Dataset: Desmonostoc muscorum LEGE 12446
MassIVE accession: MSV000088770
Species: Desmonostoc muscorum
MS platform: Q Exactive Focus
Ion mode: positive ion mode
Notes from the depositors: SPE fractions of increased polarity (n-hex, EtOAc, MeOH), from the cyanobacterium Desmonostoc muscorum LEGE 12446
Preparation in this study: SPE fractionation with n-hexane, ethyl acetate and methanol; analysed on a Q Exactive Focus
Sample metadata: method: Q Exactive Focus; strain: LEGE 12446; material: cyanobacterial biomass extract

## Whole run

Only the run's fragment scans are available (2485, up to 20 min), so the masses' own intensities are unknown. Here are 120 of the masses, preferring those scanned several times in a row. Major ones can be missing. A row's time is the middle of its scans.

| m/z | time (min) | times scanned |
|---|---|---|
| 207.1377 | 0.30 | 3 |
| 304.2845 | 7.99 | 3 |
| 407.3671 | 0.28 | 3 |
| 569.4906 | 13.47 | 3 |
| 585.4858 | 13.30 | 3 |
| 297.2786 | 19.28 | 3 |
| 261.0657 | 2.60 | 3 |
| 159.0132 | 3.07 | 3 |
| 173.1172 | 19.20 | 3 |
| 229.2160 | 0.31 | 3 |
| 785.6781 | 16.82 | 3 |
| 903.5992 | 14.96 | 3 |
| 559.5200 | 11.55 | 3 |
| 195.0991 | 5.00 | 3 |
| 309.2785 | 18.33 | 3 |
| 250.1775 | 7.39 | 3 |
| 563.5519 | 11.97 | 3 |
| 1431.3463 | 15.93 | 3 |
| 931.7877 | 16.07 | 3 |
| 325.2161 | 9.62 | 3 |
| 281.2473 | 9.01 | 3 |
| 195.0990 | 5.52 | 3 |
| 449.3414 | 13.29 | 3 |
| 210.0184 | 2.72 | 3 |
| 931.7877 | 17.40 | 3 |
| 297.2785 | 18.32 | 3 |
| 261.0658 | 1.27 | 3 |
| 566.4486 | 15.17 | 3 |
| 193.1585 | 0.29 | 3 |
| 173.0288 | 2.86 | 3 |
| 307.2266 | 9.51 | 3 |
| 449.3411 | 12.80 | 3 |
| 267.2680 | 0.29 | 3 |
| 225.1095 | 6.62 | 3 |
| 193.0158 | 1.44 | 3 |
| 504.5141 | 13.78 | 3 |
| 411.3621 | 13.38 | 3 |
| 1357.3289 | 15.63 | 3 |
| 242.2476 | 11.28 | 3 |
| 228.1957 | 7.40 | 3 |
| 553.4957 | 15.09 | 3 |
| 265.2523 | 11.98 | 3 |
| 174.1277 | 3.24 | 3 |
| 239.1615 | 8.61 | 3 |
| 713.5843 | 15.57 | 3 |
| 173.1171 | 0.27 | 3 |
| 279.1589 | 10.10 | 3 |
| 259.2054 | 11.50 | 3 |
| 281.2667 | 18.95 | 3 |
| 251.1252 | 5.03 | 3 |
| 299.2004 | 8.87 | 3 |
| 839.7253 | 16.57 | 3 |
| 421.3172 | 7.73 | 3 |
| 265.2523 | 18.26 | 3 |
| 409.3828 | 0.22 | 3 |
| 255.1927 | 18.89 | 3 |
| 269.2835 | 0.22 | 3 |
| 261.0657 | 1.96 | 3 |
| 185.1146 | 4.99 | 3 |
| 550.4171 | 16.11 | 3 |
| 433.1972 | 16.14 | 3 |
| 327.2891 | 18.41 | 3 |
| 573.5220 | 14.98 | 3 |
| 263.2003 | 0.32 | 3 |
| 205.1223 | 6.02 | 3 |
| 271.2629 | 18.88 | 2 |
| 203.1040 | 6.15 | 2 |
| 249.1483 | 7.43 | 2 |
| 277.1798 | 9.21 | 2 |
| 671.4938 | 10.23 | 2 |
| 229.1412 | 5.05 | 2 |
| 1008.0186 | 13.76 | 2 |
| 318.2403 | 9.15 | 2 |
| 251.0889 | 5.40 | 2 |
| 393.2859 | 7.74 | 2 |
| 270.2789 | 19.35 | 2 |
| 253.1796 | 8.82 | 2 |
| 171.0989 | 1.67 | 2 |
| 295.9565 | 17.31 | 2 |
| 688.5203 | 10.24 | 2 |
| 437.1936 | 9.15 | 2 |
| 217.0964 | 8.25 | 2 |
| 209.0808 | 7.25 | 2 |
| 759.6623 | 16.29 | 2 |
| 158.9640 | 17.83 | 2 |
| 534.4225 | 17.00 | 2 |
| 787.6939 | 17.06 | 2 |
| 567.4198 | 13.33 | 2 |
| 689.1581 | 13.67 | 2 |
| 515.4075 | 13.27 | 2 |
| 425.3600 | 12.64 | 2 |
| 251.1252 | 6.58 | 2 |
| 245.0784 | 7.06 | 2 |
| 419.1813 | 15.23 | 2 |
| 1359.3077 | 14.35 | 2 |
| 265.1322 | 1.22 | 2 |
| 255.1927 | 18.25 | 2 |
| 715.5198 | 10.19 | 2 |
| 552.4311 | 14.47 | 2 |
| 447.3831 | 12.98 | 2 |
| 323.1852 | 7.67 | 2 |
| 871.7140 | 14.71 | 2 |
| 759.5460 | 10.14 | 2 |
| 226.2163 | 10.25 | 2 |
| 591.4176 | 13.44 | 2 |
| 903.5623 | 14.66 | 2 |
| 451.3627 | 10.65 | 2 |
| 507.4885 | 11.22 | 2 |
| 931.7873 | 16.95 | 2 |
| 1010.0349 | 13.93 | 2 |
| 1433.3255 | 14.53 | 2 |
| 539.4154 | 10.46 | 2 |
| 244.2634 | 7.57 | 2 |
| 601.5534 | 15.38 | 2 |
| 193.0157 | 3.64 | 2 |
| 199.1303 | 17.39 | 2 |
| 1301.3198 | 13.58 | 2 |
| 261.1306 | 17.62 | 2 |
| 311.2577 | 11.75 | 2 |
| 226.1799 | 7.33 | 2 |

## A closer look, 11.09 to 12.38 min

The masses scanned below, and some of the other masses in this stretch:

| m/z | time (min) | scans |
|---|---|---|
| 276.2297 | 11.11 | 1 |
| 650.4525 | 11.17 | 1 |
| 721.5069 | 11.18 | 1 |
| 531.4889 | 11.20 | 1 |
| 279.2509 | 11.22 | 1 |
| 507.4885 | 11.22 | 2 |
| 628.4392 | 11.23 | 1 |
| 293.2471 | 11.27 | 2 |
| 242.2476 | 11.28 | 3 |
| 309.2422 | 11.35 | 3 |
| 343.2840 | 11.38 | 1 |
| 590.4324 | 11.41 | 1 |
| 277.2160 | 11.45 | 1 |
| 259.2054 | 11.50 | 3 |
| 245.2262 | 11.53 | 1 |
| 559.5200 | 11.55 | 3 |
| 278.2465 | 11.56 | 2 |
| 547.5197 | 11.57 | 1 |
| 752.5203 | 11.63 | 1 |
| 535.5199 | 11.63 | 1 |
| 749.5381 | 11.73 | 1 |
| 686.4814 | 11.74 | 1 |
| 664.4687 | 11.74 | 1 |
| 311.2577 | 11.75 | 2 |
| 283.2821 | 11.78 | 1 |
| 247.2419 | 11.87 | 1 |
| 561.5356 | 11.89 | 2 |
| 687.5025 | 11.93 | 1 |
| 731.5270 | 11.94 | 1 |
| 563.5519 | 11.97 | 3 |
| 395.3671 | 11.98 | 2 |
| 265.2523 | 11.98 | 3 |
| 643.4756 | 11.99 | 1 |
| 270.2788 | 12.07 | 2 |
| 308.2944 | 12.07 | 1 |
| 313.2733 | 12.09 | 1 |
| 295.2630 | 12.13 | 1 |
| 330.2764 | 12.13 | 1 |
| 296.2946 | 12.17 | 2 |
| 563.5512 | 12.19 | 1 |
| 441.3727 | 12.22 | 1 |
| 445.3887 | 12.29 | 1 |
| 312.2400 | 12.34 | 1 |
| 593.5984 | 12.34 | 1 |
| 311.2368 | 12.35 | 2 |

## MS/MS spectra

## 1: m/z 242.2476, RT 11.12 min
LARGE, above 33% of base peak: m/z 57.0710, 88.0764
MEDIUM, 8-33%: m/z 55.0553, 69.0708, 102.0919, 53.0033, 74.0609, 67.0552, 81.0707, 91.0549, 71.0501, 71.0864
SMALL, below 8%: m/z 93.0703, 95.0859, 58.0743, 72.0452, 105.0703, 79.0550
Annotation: [M+H]+ of C15H31NO; a weak lead is Pentadecanamide, CCCCCCCCCCCCCCC(N)=O or something close to it. (p = 0.52). Class: Fatty Acyls.
Assigned peaks:
  55.0553 C4H7+
  57.0710 C4H9+
  67.0552 C5H7+
  69.0708 C5H9+
  71.0501 C4H7O+
  71.0864 C5H11+
  72.0452 C3H6NO+
  74.0609 C3H8NO+
  79.0550 C6H7+
  81.0707 C6H9+
  88.0764 C4H10NO+
  93.0703 C7H9+
  95.0859 C7H11+
  102.0919 C5H12NO+
Structure candidates for C15H31NO [M+H]+, most likely first:
  Pentadecanamide, CCCCCCCCCCCCCCC(N)=O, p=27%
  not listed, p=73%

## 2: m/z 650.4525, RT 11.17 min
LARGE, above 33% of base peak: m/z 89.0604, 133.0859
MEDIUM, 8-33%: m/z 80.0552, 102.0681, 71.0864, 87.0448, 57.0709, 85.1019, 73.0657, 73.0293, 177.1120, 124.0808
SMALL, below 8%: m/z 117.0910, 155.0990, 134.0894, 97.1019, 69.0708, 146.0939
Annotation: By mass alone: 89.0604 C4H9O2+, 87.0448 C4H7O2+, 85.1019 C6H13+, 73.0657 C4H9O+, 73.0293 C3H5O2+, 71.0864 C5H11+. No formula scored well. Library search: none.

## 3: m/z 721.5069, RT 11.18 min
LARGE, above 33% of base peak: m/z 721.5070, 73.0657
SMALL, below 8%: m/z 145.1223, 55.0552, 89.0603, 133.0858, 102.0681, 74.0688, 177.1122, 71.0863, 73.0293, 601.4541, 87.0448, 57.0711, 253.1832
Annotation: By mass alone: 89.0603 C4H9O2+, 73.0657 C4H9O+. No formula scored well. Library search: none.

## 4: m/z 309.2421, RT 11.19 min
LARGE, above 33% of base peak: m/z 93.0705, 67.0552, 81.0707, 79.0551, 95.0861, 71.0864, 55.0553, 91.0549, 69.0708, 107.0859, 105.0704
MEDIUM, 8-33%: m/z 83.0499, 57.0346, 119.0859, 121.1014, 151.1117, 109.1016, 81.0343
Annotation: A weak lead: MG 16:2, C19H34O4, [M+H-H2O]+. (p = 0.56).
Assigned peaks:
  55.0553 C4H7+
  57.0346 C3H5O+
  67.0552 C5H7+
  69.0708 C5H9+
  71.0864 C5H11+
  79.0551 C6H7+
  81.0343 C5H5O+
  81.0707 C6H9+
  83.0499 C5H7O+
  91.0549 C7H7+
  93.0705 C7H9+
  95.0861 C7H11+
  105.0704 C8H9+
  107.0859 C8H11+
  109.1016 C8H13+
  119.0859 C9H11+
  121.1014 C9H13+
  151.1117 C10H15O+

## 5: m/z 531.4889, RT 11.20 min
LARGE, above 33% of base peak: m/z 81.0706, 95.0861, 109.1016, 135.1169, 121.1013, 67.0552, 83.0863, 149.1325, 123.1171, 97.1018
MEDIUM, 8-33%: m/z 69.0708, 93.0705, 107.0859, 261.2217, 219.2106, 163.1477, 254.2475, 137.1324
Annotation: By mass alone: 123.1171 C9H15+, 121.1013 C9H13+, 109.1016 C8H13+, 107.0859 C8H11+, 97.1018 C7H13+, 95.0861 C7H11+, 93.0705 C7H9+, 83.0863 C6H11+, 81.0706 C6H9+, 69.0708 C5H9+, 67.0552 C5H7+. Ranked ion formulas (unconfirmed): C34H63N2O2+, score 0.34. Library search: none.

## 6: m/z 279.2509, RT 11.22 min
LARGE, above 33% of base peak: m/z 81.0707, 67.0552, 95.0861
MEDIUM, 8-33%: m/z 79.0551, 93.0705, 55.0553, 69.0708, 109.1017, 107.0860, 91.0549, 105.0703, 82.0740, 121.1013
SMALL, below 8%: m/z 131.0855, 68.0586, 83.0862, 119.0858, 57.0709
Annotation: By mass alone: 79.0551 C6H7+, 69.0708 C5H9+, 67.0552 C5H7+. No formula scored well. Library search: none.

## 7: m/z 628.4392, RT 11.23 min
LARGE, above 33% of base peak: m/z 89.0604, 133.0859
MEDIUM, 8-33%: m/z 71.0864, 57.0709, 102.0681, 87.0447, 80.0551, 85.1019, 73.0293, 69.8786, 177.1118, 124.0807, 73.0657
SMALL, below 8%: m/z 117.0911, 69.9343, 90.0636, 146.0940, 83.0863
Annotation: By mass alone: 89.0604 C4H9O2+, 87.0447 C4H7O2+, 85.1019 C6H13+, 73.0657 C4H9O+, 73.0293 C3H5O2+, 71.0864 C5H11+. No formula scored well. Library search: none.

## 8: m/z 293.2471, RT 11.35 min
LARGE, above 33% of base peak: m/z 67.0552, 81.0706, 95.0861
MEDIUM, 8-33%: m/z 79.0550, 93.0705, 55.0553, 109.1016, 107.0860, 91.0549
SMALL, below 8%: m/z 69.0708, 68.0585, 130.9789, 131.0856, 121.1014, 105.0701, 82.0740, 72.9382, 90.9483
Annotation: C19H33O2+; most likely C19H32O2 as [M+H]+. No structure assigned. (p = 0.83). Class: Fatty Acyls.
Assigned peaks:
  55.0553 C4H7+
  67.0552 C5H7+
  69.0708 C5H9+
  79.0550 C6H7+
  81.0706 C6H9+
  91.0549 C7H7+
  93.0705 C7H9+
  95.0861 C7H11+
  105.0701 C8H9+
  107.0860 C8H11+
  109.1016 C8H13+
  121.1014 C9H13+
  131.0856 C10H11+

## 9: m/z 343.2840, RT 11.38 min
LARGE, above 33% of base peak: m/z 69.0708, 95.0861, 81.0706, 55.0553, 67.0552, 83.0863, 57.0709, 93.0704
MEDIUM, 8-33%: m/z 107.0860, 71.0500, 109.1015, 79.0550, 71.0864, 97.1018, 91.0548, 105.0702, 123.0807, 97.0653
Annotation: A weak lead: MG 17:1, C20H38O4, [M+H]+. (p = 0.56).
Assigned peaks:
  55.0553 C4H7+
  57.0709 C4H9+
  67.0552 C5H7+
  69.0708 C5H9+
  71.0500 C4H7O+
  71.0864 C5H11+
  79.0550 C6H7+
  81.0706 C6H9+
  83.0863 C6H11+
  91.0548 C7H7+
  93.0704 C7H9+
  95.0861 C7H11+
  97.0653 C6H9O+
  97.1018 C7H13+
  105.0702 C8H9+
  107.0860 C8H11+
  109.1015 C8H13+
  123.0807 C8H11O+

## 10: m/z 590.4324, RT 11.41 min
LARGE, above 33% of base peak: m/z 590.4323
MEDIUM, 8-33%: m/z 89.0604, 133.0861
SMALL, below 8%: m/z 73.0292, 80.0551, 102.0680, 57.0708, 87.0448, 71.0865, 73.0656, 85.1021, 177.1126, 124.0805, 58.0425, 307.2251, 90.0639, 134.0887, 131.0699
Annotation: By mass alone: 89.0604 C4H9O2+, 87.0448 C4H7O2+, 85.1021 C6H13+, 73.0656 C4H9O+, 73.0292 C3H5O2+, 71.0865 C5H11+. No formula scored well. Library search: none.

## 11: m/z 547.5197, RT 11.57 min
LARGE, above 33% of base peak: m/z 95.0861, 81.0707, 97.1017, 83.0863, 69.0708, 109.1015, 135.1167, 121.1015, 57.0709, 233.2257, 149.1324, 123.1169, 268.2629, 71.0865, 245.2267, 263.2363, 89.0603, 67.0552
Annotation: By mass alone: 123.1169 C9H15+, 121.1015 C9H13+, 109.1015 C8H13+, 97.1017 C7H13+, 95.0861 C7H11+, 89.0603 C4H9O2+, 83.0863 C6H11+, 81.0707 C6H9+, 71.0865 C5H11+, 69.0708 C5H9+, 67.0552 C5H7+. No formula scored well. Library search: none.

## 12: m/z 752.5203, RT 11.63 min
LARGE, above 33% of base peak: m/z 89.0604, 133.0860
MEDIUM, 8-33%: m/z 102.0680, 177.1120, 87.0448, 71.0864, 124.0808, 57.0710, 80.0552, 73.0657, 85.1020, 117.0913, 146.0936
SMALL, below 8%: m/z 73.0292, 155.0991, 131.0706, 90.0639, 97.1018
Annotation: By mass alone: 146.0936 C5H12N3O2+, 131.0706 C6H11O3+, 117.0913 C6H13O2+, 89.0604 C4H9O2+, 87.0448 C4H7O2+, 85.1020 C6H13+, 73.0657 C4H9O+, 73.0292 C3H5O2+, 71.0864 C5H11+. No formula scored well. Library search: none.

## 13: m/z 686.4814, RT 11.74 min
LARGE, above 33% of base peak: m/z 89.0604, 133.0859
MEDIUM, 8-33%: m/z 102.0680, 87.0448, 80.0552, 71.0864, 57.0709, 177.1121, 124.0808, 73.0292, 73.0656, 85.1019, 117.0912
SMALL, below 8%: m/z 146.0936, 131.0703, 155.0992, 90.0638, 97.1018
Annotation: By mass alone: 146.0936 C5H12N3O2+, 117.0912 C6H13O2+, 89.0604 C4H9O2+, 87.0448 C4H7O2+, 85.1019 C6H13+, 73.0656 C4H9O+, 73.0292 C3H5O2+, 71.0864 C5H11+. No formula scored well. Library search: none.

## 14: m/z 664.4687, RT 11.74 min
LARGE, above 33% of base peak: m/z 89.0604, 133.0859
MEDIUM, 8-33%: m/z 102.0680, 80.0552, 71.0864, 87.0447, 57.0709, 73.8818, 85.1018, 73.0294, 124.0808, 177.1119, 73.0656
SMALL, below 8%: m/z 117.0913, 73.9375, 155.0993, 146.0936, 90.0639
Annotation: By mass alone: 117.0913 C6H13O2+, 89.0604 C4H9O2+, 87.0447 C4H7O2+, 85.1018 C6H13+, 73.0656 C4H9O+, 73.0294 C3H5O2+, 71.0864 C5H11+. No formula scored well. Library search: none.

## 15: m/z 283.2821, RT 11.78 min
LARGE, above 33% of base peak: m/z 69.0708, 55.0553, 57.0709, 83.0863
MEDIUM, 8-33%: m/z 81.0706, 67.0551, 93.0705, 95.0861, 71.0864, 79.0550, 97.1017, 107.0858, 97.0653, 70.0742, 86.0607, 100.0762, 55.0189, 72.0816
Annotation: By mass alone: 83.0863 C6H11+, 81.0706 C6H9+, 79.0550 C6H7+, 72.0816 C4H10N+, 71.0864 C5H11+, 69.0708 C5H9+, 67.0551 C5H7+. No formula scored well. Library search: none.

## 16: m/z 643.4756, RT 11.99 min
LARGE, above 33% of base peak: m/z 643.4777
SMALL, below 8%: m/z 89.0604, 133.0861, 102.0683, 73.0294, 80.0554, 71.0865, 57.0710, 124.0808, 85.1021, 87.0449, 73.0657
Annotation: By mass alone: 89.0604 C4H9O2+, 87.0449 C4H7O2+, 85.1021 C6H13+, 73.0657 C4H9O+, 71.0865 C5H11+. Ranked ion formulas (unconfirmed): C34H68NaO9+, score 0.42. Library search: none.

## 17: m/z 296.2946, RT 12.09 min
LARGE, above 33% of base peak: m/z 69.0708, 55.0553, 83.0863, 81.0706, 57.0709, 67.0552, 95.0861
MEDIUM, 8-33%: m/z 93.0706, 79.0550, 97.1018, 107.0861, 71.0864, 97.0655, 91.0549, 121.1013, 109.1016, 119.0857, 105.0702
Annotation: The ion is C19H38NO+. (p = 1.00).
Assigned peaks:
  55.0553 C4H7+
  57.0709 C4H9+
  67.0552 C5H7+
  69.0708 C5H9+
  71.0864 C5H11+
  79.0550 C6H7+
  81.0706 C6H9+
  83.0863 C6H11+
  91.0549 C7H7+
  93.0706 C7H9+
  95.0861 C7H11+
  97.0655 C6H9O+
  97.1018 C7H13+
  105.0702 C8H9+
  107.0861 C8H11+
  109.1016 C8H13+
  119.0857 C9H11+
  121.1013 C9H13+

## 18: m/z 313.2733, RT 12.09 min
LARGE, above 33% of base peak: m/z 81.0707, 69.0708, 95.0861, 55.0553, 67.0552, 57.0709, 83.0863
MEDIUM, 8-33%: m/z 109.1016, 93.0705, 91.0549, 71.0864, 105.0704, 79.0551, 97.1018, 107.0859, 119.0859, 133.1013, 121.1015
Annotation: The ion is C19H37O3+. (p = 1.00). Class: Fatty Acyls.
Assigned peaks:
  55.0553 C4H7+
  57.0709 C4H9+
  67.0552 C5H7+
  69.0708 C5H9+
  71.0864 C5H11+
  79.0551 C6H7+
  81.0707 C6H9+
  83.0863 C6H11+
  91.0549 C7H7+
  93.0705 C7H9+
  95.0861 C7H11+
  97.1018 C7H13+
  105.0704 C8H9+
  107.0859 C8H11+
  109.1016 C8H13+
  119.0859 C9H11+
  121.1015 C9H13+
  133.1013 C10H13+

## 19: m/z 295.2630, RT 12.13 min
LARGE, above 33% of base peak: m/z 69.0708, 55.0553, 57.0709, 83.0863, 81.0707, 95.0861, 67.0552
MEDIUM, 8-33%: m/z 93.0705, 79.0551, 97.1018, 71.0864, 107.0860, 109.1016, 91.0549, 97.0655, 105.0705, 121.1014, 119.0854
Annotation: The ion is C19H35O2+. (p = 1.00). Class: Fatty Acyls.
Assigned peaks:
  55.0553 C4H7+
  57.0709 C4H9+
  67.0552 C5H7+
  69.0708 C5H9+
  71.0864 C5H11+
  79.0551 C6H7+
  81.0707 C6H9+
  83.0863 C6H11+
  91.0549 C7H7+
  93.0705 C7H9+
  95.0861 C7H11+
  97.0655 C6H9O+
  97.1018 C7H13+
  105.0705 C8H9+
  107.0860 C8H11+
  109.1016 C8H13+
  119.0854 C9H11+
  121.1014 C9H13+

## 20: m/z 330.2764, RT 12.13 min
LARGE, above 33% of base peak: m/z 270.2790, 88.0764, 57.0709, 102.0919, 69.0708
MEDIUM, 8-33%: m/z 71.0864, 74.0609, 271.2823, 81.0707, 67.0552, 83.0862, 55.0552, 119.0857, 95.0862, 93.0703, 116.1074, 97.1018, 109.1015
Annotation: Tentative composition C20H37NNaO+. This ion alone may not settle the call. (p = 0.90).
Assigned peaks:
  55.0552 C4H7+
  57.0709 C4H9+
  67.0552 C5H7+
  69.0708 C5H9+
  71.0864 C5H11+
  74.0609 C3H8NO+
  81.0707 C6H9+
  83.0862 C6H11+
  88.0764 C4H10NO+
  93.0703 C7H9+
  95.0862 C7H11+
  97.1018 C7H13+
  102.0919 C5H12NO+
  109.1015 C8H13+
  116.1074 C6H14NO+
  119.0857 C9H11+

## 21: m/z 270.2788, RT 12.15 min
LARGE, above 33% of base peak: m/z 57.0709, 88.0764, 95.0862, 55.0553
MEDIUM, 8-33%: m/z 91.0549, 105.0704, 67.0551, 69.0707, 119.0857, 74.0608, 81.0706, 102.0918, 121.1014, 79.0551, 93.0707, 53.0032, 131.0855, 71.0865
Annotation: Tentative composition C17H36NO+. (p = 0.81).
Assigned peaks:
  55.0553 C4H7+
  57.0709 C4H9+
  67.0551 C5H7+
  69.0707 C5H9+
  71.0865 C5H11+
  74.0608 C3H8NO+
  79.0551 C6H7+
  81.0706 C6H9+
  88.0764 C4H10NO+
  93.0707 C7H9+
  95.0862 C7H11+
  102.0918 C5H12NO+
  121.1014 C9H13+

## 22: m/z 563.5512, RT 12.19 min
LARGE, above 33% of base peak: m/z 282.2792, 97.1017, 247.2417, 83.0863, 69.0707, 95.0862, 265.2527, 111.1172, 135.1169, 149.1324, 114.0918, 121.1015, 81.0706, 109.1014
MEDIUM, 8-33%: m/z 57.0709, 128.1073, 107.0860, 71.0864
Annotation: The ion is C36H71N2O2+. (p = 1.00). Class: Fatty Acyls.
Assigned peaks:
  57.0709 C4H9+
  69.0707 C5H9+
  71.0864 C5H11+
  81.0706 C6H9+
  83.0863 C6H11+
  95.0862 C7H11+
  97.1017 C7H13+
  107.0860 C8H11+
  109.1014 C8H13+
  111.1172 C8H15+
  114.0918 C6H12NO+
  121.1015 C9H13+
  128.1073 C7H14NO+
  135.1169 C10H15+
  149.1324 C11H17+

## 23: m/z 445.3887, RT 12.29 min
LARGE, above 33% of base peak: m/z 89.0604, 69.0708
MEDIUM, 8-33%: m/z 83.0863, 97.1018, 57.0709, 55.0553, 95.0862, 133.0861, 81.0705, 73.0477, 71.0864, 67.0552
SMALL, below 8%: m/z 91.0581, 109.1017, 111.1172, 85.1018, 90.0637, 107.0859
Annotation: [M+H]+ of C26H52O5; a weak lead is 2-[2-[2-(2-octadec-9-enoxyethoxy)ethoxy]ethoxy]ethanol, CCCCCCCCC=CCCCCCCCCOCCOCCOCCOCCO or something close to it. (p = 0.56). Class: Organooxygen compounds.
Assigned peaks:
  55.0553 C4H7+
  57.0709 C4H9+
  67.0552 C5H7+
  69.0708 C5H9+
  71.0864 C5H11+
  81.0705 C6H9+
  83.0863 C6H11+
  85.1018 C6H13+
  95.0862 C7H11+
  97.1018 C7H13+
  107.0859 C8H11+
  109.1017 C8H13+
  111.1172 C8H15+

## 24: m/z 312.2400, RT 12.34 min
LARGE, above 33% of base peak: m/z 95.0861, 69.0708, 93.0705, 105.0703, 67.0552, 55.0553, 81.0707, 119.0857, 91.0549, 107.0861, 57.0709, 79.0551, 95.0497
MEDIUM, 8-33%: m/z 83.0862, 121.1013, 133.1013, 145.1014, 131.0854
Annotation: By mass alone: 145.1014 C11H13+, 121.1013 C9H13+, 119.0857 C9H11+, 107.0861 C8H11+, 105.0703 C8H9+, 95.0861 C7H11+, 95.0497 C6H7O+, 93.0705 C7H9+, 91.0549 C7H7+, 83.0862 C6H11+, 81.0707 C6H9+, 79.0551 C6H7+, 69.0708 C5H9+, 67.0552 C5H7+. No formula scored well. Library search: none.

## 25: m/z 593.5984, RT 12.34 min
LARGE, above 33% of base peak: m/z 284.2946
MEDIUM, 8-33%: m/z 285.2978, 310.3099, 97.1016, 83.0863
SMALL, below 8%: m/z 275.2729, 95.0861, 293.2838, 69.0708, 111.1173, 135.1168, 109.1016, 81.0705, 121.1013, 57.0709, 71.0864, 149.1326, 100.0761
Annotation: Tentative composition C38H77N2O2+.

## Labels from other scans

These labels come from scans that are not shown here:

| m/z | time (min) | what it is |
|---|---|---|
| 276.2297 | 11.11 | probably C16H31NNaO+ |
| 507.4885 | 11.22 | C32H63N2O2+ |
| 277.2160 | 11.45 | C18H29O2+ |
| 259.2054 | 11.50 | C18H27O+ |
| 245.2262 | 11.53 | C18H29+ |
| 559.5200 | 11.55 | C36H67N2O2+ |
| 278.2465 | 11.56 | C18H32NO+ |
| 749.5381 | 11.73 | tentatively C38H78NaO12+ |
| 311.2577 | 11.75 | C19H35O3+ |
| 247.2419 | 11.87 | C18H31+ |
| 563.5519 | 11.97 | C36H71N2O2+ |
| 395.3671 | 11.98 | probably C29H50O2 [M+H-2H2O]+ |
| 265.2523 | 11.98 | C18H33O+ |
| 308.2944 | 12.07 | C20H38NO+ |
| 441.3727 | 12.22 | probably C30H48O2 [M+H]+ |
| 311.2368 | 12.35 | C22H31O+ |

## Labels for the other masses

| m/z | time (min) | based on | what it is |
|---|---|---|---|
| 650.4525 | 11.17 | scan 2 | no label |
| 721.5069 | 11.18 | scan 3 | no label |
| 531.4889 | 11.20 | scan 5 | no label |
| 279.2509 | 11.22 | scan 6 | no label |
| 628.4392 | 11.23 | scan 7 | no label |
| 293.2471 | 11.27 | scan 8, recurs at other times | probably C19H32O2 [M+H]+ (perhaps background, or a peak's tail) |
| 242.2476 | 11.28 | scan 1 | tentatively Pentadecanamide or an isomer, C15H31NO [M+H]+ |
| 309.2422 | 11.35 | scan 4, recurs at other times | tentatively MG 16:2, C19H34O4 [M+H-H2O]+ (perhaps background, or a peak's tail) |
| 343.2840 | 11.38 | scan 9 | tentatively MG 17:1, C20H38O4 [M+H]+ |
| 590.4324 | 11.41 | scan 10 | no label |
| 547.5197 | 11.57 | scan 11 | no label |
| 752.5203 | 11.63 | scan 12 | no label |
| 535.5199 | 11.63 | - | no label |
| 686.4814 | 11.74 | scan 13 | no label |
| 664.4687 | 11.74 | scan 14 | no label |
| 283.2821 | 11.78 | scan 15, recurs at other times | no label (perhaps background, or a peak's tail) |
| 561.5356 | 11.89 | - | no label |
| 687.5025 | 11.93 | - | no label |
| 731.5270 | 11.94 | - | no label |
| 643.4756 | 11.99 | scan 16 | no label |
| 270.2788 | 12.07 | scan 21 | tentatively C17H36NO+ |
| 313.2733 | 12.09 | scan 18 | C19H37O3+ |
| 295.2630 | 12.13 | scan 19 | C19H35O2+ |
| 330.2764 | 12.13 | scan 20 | tentatively C20H37NNaO+ |
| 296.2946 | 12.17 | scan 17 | C19H38NO+ |
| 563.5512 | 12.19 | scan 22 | C36H71N2O2+ |
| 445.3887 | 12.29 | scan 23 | tentatively 2-[2-[2-(2-octadec-9-enoxyethoxy)ethoxy]ethoxy]ethanol or an isomer, C26H52O5 [M+H]+, usually a lab contaminant |
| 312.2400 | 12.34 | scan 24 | no label |
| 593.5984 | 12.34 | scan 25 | tentatively C38H77N2O2+ |